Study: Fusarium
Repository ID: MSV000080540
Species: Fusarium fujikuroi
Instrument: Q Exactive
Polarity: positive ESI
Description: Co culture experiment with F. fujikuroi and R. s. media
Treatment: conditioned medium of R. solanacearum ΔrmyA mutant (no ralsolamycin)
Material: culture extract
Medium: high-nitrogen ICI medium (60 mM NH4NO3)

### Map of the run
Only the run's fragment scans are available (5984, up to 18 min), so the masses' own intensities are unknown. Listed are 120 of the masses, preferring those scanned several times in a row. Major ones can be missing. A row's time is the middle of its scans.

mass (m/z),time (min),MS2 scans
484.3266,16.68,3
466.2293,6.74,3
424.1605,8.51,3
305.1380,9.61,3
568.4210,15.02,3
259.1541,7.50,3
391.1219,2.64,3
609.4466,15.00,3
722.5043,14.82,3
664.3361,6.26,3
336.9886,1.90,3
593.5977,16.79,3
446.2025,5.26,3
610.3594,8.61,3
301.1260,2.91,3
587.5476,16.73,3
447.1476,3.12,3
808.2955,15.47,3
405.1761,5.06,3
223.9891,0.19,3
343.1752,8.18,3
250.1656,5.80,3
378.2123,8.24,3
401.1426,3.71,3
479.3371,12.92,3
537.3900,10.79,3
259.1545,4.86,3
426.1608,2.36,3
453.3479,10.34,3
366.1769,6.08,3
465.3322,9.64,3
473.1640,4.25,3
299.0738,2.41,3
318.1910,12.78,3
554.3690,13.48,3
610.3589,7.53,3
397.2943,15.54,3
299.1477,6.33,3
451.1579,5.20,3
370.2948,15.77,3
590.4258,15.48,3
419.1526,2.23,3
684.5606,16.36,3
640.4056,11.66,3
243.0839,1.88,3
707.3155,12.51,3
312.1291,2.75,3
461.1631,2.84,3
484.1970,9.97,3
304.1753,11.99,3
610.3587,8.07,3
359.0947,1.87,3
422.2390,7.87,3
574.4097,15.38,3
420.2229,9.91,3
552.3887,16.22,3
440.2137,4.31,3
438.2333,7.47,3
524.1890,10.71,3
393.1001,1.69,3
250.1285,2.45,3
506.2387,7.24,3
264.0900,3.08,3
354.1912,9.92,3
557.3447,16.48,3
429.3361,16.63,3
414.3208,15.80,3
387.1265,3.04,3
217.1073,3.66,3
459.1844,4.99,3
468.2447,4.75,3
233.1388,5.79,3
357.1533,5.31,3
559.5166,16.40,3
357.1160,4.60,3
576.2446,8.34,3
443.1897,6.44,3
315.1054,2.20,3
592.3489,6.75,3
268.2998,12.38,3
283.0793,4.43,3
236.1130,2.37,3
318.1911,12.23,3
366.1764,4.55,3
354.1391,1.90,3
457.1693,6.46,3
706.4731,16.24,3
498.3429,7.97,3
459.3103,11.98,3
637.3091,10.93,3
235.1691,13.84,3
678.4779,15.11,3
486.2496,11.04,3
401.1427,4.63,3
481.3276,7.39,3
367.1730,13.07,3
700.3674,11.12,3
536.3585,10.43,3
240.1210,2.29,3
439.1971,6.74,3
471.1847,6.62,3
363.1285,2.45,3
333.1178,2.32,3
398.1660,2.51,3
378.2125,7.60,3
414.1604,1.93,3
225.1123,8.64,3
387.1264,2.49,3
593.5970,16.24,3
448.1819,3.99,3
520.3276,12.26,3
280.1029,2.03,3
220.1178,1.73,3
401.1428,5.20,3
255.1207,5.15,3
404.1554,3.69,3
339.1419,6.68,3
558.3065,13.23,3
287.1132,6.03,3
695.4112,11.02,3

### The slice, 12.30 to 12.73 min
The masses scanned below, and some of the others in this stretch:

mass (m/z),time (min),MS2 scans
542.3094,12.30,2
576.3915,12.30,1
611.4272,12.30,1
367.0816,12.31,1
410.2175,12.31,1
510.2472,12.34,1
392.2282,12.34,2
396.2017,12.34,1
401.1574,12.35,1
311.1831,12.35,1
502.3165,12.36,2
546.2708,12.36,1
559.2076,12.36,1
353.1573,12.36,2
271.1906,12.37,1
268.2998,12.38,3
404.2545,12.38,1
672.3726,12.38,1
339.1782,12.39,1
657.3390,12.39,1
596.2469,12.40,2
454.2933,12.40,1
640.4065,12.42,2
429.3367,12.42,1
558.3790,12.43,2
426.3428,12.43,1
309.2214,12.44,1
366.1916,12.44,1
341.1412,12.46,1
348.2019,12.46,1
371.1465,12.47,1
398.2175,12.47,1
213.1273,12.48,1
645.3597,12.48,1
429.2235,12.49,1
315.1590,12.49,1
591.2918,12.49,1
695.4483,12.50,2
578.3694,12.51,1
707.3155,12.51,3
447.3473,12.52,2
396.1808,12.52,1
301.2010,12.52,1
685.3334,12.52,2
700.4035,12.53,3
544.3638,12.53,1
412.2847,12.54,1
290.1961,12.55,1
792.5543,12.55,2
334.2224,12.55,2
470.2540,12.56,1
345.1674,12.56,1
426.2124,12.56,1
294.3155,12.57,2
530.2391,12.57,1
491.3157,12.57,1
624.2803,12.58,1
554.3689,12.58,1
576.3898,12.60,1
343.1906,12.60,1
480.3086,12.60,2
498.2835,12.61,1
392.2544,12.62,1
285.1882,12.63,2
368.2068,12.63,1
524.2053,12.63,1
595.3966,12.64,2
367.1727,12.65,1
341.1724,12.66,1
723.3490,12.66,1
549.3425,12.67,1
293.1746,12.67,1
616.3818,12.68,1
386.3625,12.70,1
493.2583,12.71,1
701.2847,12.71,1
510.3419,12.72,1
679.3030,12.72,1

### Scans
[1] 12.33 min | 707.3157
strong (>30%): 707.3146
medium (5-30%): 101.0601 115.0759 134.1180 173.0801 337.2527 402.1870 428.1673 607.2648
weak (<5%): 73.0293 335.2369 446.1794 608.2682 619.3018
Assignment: By mass alone: 134.1180 C6H16NO2+, 73.0293 C3H5O2+.

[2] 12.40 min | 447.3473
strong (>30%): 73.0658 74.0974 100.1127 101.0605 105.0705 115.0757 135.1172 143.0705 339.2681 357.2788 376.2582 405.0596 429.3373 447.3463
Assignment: Best ion formula, uncertain: C28H47O4+. Likely class: Steroids and steroid derivatives.
Annotated peaks:
447.3463 precursor
429.3373 C28H45O3+ (loss of H2O)
357.2788 C24H37O2+ (loss of C4H10O2)
135.1172 C10H15+
115.0757 C6H11O2+
105.0705 C8H9+
101.0605 C5H9O2+
73.0658 C4H9O+

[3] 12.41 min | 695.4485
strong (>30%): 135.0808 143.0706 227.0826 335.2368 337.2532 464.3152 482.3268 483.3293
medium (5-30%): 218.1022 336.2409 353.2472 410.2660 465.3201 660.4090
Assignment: No confident match or formula.

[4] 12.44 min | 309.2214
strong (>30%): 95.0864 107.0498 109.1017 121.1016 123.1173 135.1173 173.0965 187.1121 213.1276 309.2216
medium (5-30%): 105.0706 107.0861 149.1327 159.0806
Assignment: Ion formula C22H29O+; adduct and structure open.
Annotated peaks:
309.2216 precursor
213.1276 C15H17O+ (loss of C7H12)
187.1121 C13H15O+
173.0965 C12H13O+
159.0806 C11H11O+
149.1327 C11H17+
135.1173 C10H15+
123.1173 C9H15+
121.1016 C9H13+
109.1017 C8H13+
107.0861 C8H11+
107.0498 C7H7O+
105.0706 C8H9+
95.0864 C7H11+

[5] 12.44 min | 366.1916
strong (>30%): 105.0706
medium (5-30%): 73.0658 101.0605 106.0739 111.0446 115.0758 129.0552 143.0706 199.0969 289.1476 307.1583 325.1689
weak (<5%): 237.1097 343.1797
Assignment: Best ion formula, uncertain: C19H28NO6+.
Annotated peaks:
199.0969 C10H15O4+
129.0552 C6H9O3+
115.0758 C6H11O2+
111.0446 C6H7O2+
105.0706 C8H9+
101.0605 C5H9O2+
73.0658 C4H9O+

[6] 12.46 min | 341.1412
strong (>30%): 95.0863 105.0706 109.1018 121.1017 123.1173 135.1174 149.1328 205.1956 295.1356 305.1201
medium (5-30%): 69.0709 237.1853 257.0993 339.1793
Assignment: Best ion formula, uncertain: C17H25O5S+.
Annotated peaks:
305.1201 C17H21O3S+ (loss of 2 H2O)
295.1356 C16H23O3S+ (loss of CH2O2)
257.0993 C16H17OS+
237.1853 C15H25O2+
205.1956 C15H25+
149.1328 C11H17+
135.1174 C10H15+
123.1173 C9H15+
121.1017 C9H13+
109.1018 C8H13+
105.0706 C8H9+
95.0863 C7H11+
69.0709 C5H9+

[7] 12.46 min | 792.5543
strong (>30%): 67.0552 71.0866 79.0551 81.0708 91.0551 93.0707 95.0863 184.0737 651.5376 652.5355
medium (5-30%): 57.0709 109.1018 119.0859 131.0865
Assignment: Best ion formula, uncertain: C45H79NO8P+.
Annotated peaks:
652.5355 C42H70NO4+
651.5376 C43H71O4+
184.0737 C5H15NO4P+
131.0865 C10H11+
119.0859 C9H11+
109.1018 C8H13+
95.0863 C7H11+
93.0707 C7H9+
91.0551 C7H7+
81.0708 C6H9+
79.0551 C6H7+
71.0866 C5H11+
67.0552 C5H7+
57.0709 C4H9+

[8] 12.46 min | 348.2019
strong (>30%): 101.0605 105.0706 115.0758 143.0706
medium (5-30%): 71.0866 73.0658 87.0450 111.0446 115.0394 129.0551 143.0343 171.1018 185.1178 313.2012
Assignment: Likely formula C16H26O7 ([M+NH4]+, ion C16H30NO7+).
Annotated peaks:
185.1178 C10H17O3+
171.1018 C9H15O3+
143.0343 C6H7O4+
129.0551 C6H9O3+
115.0758 C6H11O2+
115.0394 C5H7O3+
111.0446 C6H7O2+
105.0706 C8H9+
101.0605 C5H9O2+
87.0450 C4H7O2+
73.0658 C4H9O+
71.0866 C5H11+

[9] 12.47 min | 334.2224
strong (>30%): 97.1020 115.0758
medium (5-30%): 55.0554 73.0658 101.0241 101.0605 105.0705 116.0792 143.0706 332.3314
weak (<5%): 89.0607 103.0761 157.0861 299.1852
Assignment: Likely formula C16H28O6 ([M+NH4]+, ion C16H32NO6+).
Annotated peaks:
299.1852 C16H27O5+ (loss of H2O + NH3)
115.0758 C6H11O2+
105.0705 C8H9+
103.0761 C5H11O2+
101.0605 C5H9O2+
101.0241 C4H5O3+
97.1020 C7H13+
89.0607 C4H9O2+
73.0658 C4H9O+
55.0554 C4H7+

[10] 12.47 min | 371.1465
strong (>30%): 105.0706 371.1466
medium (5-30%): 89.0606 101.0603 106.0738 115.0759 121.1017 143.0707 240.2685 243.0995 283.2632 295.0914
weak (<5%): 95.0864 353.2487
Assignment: By mass alone: 121.1017 C9H13+, 105.0706 C8H9+, 89.0606 C4H9O2+.

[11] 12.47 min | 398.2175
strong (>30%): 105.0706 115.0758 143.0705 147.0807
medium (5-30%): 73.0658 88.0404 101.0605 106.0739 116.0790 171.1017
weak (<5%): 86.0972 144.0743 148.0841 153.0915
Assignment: Ranked ion formulas (unconfirmed): C20H32NO7+, score 0.71. If C20H32NO7+: fragment formulas: 171.1017 C9H15O3+, 153.0915 C9H13O2+, 147.0807 C10H11O+, 115.0758 C6H11O2+, 105.0706 C8H9+, 101.0605 C5H9O2+, 73.0658 C4H9O+.

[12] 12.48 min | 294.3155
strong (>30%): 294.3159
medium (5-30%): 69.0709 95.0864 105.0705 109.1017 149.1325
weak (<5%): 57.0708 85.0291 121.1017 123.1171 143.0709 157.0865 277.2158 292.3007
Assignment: Ranked ion formulas (unconfirmed): C20H40N+, score 0.74. If C20H40N+: assigned product ions: 149.1325 C11H17+, 123.1171 C9H15+, 121.1017 C9H13+, 109.1017 C8H13+, 95.0864 C7H11+, 69.0709 C5H9+, 57.0708 C4H9+.

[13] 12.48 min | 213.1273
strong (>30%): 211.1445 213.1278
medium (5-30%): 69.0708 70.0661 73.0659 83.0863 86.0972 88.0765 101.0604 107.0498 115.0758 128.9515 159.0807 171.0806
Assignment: Precursor loses C3H6 to 171.0806. By mass alone: 107.0498 C7H7O+, 83.0863 C6H11+, 73.0659 C4H9O+, 69.0708 C5H9+.

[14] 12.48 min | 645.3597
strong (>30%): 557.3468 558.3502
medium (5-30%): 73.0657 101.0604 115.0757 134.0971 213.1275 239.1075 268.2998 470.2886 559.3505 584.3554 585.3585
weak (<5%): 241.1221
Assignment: Best ion formula, uncertain: C34H54NaO10+.
Annotated peaks:
239.1075 C16H15O2+
213.1275 C15H17O+
115.0757 C6H11O2+
101.0604 C5H9O2+
73.0657 C4H9O+

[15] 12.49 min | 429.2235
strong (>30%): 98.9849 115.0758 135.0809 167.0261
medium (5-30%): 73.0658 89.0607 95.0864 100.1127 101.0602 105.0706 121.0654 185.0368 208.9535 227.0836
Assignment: By mass alone: 105.0706 C8H9+, 100.1127 C6H14N+, 95.0864 C7H11+, 89.0607 C4H9O2+, 73.0658 C4H9O+.

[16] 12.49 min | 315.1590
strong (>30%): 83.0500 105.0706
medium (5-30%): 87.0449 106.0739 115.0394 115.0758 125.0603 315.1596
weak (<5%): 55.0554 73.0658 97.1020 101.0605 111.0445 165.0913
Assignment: Likely formula C19H22O4 ([M+H]+, ion C19H23O4+).
Annotated peaks:
315.1596 precursor
125.0603 C7H9O2+
115.0758 C6H11O2+
115.0394 C5H7O3+
105.0706 C8H9+
101.0605 C5H9O2+
97.1020 C7H13+
87.0449 C4H7O2+
83.0500 C5H7O+
73.0658 C4H9O+
55.0554 C4H7+

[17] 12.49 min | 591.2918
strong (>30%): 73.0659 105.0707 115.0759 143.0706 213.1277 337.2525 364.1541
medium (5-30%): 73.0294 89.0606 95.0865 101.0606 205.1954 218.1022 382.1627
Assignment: By mass alone: 105.0707 C8H9+, 101.0606 C5H9O2+, 95.0865 C7H11+, 89.0606 C4H9O2+, 73.0659 C4H9O+, 73.0294 C3H5O2+. Possible markers: 89.0606 (polyethylene glycol unit).

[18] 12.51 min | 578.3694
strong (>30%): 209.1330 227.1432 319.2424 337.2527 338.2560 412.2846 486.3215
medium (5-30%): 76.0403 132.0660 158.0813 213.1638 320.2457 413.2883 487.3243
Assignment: Likely formula C32H51NO8 ([M+H]+, ion C32H52NO8+).
Annotated peaks:
486.3215 C29H44NO5+ (loss of C3H8O3)
412.2846 C26H38NO3+
337.2527 C24H33O+
227.1432 C16H19O+
213.1638 C16H21+
209.1330 C16H17+
158.0813 C7H12NO3+
132.0660 C5H10NO3+
76.0403 C2H6NO2+

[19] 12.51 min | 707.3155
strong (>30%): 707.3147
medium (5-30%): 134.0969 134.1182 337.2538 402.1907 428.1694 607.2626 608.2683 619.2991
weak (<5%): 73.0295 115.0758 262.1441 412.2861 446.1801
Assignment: By mass alone: 134.1182 C6H16NO2+, 134.0969 C9H12N+, 73.0295 C3H5O2+.

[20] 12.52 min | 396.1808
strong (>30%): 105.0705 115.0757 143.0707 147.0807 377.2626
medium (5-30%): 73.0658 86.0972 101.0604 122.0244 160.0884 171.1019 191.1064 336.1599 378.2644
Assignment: Best ion formula, uncertain: C23H26NO5+. A better scan would help confirm this.
Annotated peaks:
336.1599 C21H22NO3+ (loss of C2H4O2)
191.1064 C12H15O2+
171.1019 C9H15O3+
147.0807 C10H11O+
122.0244 C6H4NO2+
115.0757 C6H11O2+
105.0705 C8H9+
101.0604 C5H9O2+
86.0972 C5H12N+
73.0658 C4H9O+

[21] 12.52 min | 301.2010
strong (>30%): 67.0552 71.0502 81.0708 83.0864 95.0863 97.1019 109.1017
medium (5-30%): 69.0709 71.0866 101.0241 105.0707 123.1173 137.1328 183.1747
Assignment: Level 4: C16H29O5+.
Annotated peaks:
183.1747 C12H23O+
137.1328 C10H17+
123.1173 C9H15+
109.1017 C8H13+
105.0707 C8H9+
101.0241 C4H5O3+
97.1019 C7H13+
95.0863 C7H11+
83.0864 C6H11+
81.0708 C6H9+
71.0866 C5H11+
71.0502 C4H7O+
69.0709 C5H9+
67.0552 C5H7+

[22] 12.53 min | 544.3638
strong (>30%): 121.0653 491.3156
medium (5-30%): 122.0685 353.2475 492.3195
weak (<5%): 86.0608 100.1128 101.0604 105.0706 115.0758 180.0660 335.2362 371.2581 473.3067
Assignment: Ranked ion formulas (unconfirmed): C32H50NO6+, score 0.52. If C32H50NO6+: fragment formulas: 491.3156 C32H43O4+, 353.2475 C24H33O2+, 121.0653 C8H9O+.

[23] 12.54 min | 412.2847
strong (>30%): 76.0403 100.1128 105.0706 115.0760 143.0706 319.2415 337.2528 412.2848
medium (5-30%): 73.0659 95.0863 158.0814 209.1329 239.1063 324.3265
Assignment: Likely formula C26H41NO5 ([M+H-2H2O]+, ion C26H38NO3+).
Annotated peaks:
412.2848 precursor
337.2528 C24H33O+ (loss of C2H5NO2)
319.2415 C24H31+ (loss of C2H7NO3)
239.1063 C16H15O2+
209.1329 C16H17+
158.0814 C7H12NO3+
115.0760 C6H11O2+
105.0706 C8H9+
100.1128 C6H14N+
95.0863 C7H11+
76.0403 C2H6NO2+
73.0659 C4H9O+

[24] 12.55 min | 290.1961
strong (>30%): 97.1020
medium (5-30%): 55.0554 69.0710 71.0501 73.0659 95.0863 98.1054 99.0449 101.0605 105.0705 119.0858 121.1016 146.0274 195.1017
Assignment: Likely formula C14H24O5 ([M+NH4]+, ion C14H28NO5+).
Annotated peaks:
195.1017 C11H15O3+
121.1016 C9H13+
119.0858 C9H11+
105.0705 C8H9+
101.0605 C5H9O2+
99.0449 C5H7O2+
97.1020 C7H13+
95.0863 C7H11+
73.0659 C4H9O+
71.0501 C4H7O+
69.0710 C5H9+
55.0554 C4H7+

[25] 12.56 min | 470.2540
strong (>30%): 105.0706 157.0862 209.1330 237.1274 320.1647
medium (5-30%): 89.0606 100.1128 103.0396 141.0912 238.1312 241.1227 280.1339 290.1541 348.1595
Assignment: Best ion formula, uncertain: C27H36NO6+. The call may need more than this one scan.
Annotated peaks:
348.1595 C19H24O6+•
320.1647 C21H22NO2+
290.1541 C20H20NO+
280.1339 C18H18NO2+
241.1227 C16H17O2+
237.1274 C17H17O+
209.1330 C16H17+
157.0862 C8H13O3+
141.0912 C8H13O2+
105.0706 C8H9+
103.0396 C4H7O3+
100.1128 C6H14N+

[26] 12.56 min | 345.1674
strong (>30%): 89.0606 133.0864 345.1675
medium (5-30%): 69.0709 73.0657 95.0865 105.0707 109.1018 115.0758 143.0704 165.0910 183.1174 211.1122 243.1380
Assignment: Best ion formula, uncertain: C18H26NaO5+. This ion alone may not settle the call.
Annotated peaks:
345.1675 precursor
211.1122 C15H15O+
183.1174 C14H15+
165.0910 C10H13O2+
115.0758 C6H11O2+
109.1018 C8H13+
105.0707 C8H9+
95.0865 C7H11+
73.0657 C4H9O+
69.0709 C5H9+

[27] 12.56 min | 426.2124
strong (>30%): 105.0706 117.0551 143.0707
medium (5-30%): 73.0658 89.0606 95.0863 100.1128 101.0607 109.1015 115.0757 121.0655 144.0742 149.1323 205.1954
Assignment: Best ion formula, uncertain: C21H32NO8+.
Annotated peaks:
205.1954 C15H25+
149.1323 C11H17+
121.0655 C8H9O+
117.0551 C5H9O3+
115.0757 C6H11O2+
109.1015 C8H13+
105.0706 C8H9+
101.0607 C5H9O2+
100.1128 C6H14N+
95.0863 C7H11+
89.0606 C4H9O2+
73.0658 C4H9O+

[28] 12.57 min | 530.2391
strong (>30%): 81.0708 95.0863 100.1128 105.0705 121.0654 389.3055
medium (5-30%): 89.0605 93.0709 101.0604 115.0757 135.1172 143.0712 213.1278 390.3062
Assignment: By mass alone: 135.1172 C10H15+, 105.0705 C8H9+, 101.0604 C5H9O2+, 100.1128 C6H14N+, 95.0863 C7H11+, 93.0709 C7H9+, 89.0605 C4H9O2+, 81.0708 C6H9+. Possible markers: 89.0605 (polyethylene glycol unit).

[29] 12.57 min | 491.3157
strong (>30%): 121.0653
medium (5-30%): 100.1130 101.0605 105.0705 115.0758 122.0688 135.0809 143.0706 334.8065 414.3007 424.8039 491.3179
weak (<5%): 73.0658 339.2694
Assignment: By mass alone: 105.0705 C8H9+, 101.0605 C5H9O2+, 100.1130 C6H14N+.

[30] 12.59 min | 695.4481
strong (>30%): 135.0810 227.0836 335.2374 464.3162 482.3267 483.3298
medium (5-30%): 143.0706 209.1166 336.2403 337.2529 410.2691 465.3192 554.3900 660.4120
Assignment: Precursor loses H2O + NH3 to 660.4120.

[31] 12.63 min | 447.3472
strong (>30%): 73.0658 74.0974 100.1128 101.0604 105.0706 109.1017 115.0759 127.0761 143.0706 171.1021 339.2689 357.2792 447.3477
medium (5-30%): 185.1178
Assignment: [M+H-H2O]+ of C28H48O5; a weak lead is CCC(O)COC(=O)CCC(C)C1CCC2C3CCC4CC(O)CCC4(C)C3CC(O)C12C or something close to it. Likely class: Steroids and steroid derivatives.
Annotated peaks:
447.3477 precursor
357.2792 C24H37O2+ (loss of C4H10O2)
185.1178 C10H17O3+
171.1021 C9H15O3+
127.0761 C7H11O2+
115.0759 C6H11O2+
109.1017 C8H13+
105.0706 C8H9+
101.0604 C5H9O2+
73.0658 C4H9O+

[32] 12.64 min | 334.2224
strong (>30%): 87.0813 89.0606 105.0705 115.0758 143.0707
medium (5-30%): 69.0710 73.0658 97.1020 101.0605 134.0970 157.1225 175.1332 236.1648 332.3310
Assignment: Best ion formula, uncertain: C16H32NO6+.
Annotated peaks:
236.1648 C14H22NO2+
175.1332 C9H19O3+
157.1225 C9H17O2+
115.0758 C6H11O2+
105.0705 C8H9+
101.0605 C5H9O2+
97.1020 C7H13+
89.0606 C4H9O2+
87.0813 C5H11O+
73.0658 C4H9O+
69.0710 C5H9+

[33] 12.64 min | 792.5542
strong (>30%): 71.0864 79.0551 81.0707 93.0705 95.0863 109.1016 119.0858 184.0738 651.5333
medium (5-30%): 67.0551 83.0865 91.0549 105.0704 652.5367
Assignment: Best ion formula, uncertain: C45H79NO8P+. Likely class: Glycerophospholipids.
Annotated peaks:
184.0738 C5H15NO4P+
119.0858 C9H11+
109.1016 C8H13+
105.0704 C8H9+
95.0863 C7H11+
93.0705 C7H9+
91.0549 C7H7+
83.0865 C6H11+
81.0707 C6H9+
79.0551 C6H7+
71.0864 C5H11+
67.0551 C5H7+

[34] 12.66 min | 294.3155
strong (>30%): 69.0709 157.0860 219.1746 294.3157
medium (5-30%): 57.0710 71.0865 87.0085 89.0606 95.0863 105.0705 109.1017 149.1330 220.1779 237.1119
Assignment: By mass alone: 109.1017 C8H13+, 95.0863 C7H11+, 89.0606 C4H9O2+, 87.0085 C3H3O3+, 71.0865 C5H11+, 69.0709 C5H9+, 57.0710 C4H9+. Possible markers: 89.0606 (polyethylene glycol unit).

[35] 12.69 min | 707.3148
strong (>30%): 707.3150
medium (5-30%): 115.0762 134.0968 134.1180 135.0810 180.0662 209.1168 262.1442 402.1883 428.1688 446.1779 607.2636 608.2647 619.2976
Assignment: By mass alone: 134.1180 C6H16NO2+, 134.0968 C9H12N+, 115.0762 C6H11O2+.

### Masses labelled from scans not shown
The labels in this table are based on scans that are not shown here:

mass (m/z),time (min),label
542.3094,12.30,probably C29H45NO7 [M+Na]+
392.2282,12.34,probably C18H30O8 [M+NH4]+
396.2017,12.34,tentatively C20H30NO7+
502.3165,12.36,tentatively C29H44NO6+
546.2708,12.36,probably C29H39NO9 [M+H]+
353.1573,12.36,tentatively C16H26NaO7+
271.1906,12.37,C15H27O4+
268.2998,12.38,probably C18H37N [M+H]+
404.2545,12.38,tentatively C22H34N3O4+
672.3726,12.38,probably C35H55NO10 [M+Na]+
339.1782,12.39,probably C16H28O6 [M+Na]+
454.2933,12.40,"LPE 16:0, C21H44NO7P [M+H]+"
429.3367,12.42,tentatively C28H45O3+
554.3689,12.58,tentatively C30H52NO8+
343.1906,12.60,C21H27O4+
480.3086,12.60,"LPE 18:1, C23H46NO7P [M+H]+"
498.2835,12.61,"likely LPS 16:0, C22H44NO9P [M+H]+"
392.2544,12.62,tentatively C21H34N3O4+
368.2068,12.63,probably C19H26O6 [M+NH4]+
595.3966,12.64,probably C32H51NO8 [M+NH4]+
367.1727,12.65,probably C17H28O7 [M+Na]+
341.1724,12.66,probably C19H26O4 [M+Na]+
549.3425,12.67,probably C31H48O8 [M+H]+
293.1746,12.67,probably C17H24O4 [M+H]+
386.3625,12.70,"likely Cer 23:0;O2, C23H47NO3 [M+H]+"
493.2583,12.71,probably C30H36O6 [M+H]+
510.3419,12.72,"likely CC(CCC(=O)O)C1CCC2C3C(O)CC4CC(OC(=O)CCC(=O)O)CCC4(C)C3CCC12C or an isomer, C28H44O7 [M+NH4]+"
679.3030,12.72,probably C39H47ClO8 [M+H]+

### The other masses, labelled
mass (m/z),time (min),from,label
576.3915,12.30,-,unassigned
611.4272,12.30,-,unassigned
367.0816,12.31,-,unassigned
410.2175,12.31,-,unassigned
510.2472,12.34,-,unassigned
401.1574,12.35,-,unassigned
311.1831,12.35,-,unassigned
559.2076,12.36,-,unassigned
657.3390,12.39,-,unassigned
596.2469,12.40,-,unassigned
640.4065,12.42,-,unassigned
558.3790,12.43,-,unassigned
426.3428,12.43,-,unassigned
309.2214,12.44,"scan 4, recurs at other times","C22H29O+ (perhaps background, or a peak's tail)"
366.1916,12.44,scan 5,tentatively C19H28NO6+
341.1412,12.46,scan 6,tentatively C17H25O5S+
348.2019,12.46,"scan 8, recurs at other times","probably C16H26O7 [M+NH4]+ (perhaps background, or a peak's tail)"
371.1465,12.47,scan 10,unassigned
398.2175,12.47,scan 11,unassigned
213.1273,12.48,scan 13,unassigned
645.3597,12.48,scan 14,tentatively C34H54NaO10+
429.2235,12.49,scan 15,unassigned
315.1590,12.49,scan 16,probably C19H22O4 [M+H]+
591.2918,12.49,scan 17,unassigned
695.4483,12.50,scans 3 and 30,unassigned
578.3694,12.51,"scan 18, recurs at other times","probably C32H51NO8 [M+H]+ (perhaps background, or a peak's tail)"
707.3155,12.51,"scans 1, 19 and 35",unassigned
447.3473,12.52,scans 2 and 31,"tentatively CCC(O)COC(=O)CCC(C)C1CCC2C3CCC4CC(O)CCC4(C)C3CC(O)C12C or an isomer, C28H48O5 [M+H-H2O]+"
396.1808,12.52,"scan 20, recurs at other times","tentatively C23H26NO5+ (perhaps background, or a peak's tail)"
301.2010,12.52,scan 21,C16H29O5+
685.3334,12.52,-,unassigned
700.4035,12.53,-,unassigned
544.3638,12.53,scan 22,unassigned
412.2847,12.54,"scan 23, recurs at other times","probably C26H41NO5 [M+H-2H2O]+ (perhaps background, or a peak's tail)"
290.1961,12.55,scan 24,probably C14H24O5 [M+NH4]+
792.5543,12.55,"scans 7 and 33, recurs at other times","tentatively C45H79NO8P+ (perhaps background, or a peak's tail)"
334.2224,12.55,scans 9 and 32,probably C16H28O6 [M+NH4]+
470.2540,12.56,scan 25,tentatively C27H36NO6+
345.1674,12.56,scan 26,tentatively C18H26NaO5+
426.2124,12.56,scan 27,tentatively C21H32NO8+
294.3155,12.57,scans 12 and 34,unassigned
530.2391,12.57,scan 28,unassigned
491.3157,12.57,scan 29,unassigned
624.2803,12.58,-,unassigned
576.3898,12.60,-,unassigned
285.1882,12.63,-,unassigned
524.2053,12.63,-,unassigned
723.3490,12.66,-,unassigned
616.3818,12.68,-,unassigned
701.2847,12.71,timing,probably [M+Na]+ of the molecule that gives 679.3030 (C39H47ClO8)

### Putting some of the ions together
- At 12.72 min, 2 masses probably come from one molecule, C39H47ClO8: 679.3030 [M+H]+ and 701.2847 [M+Na]+.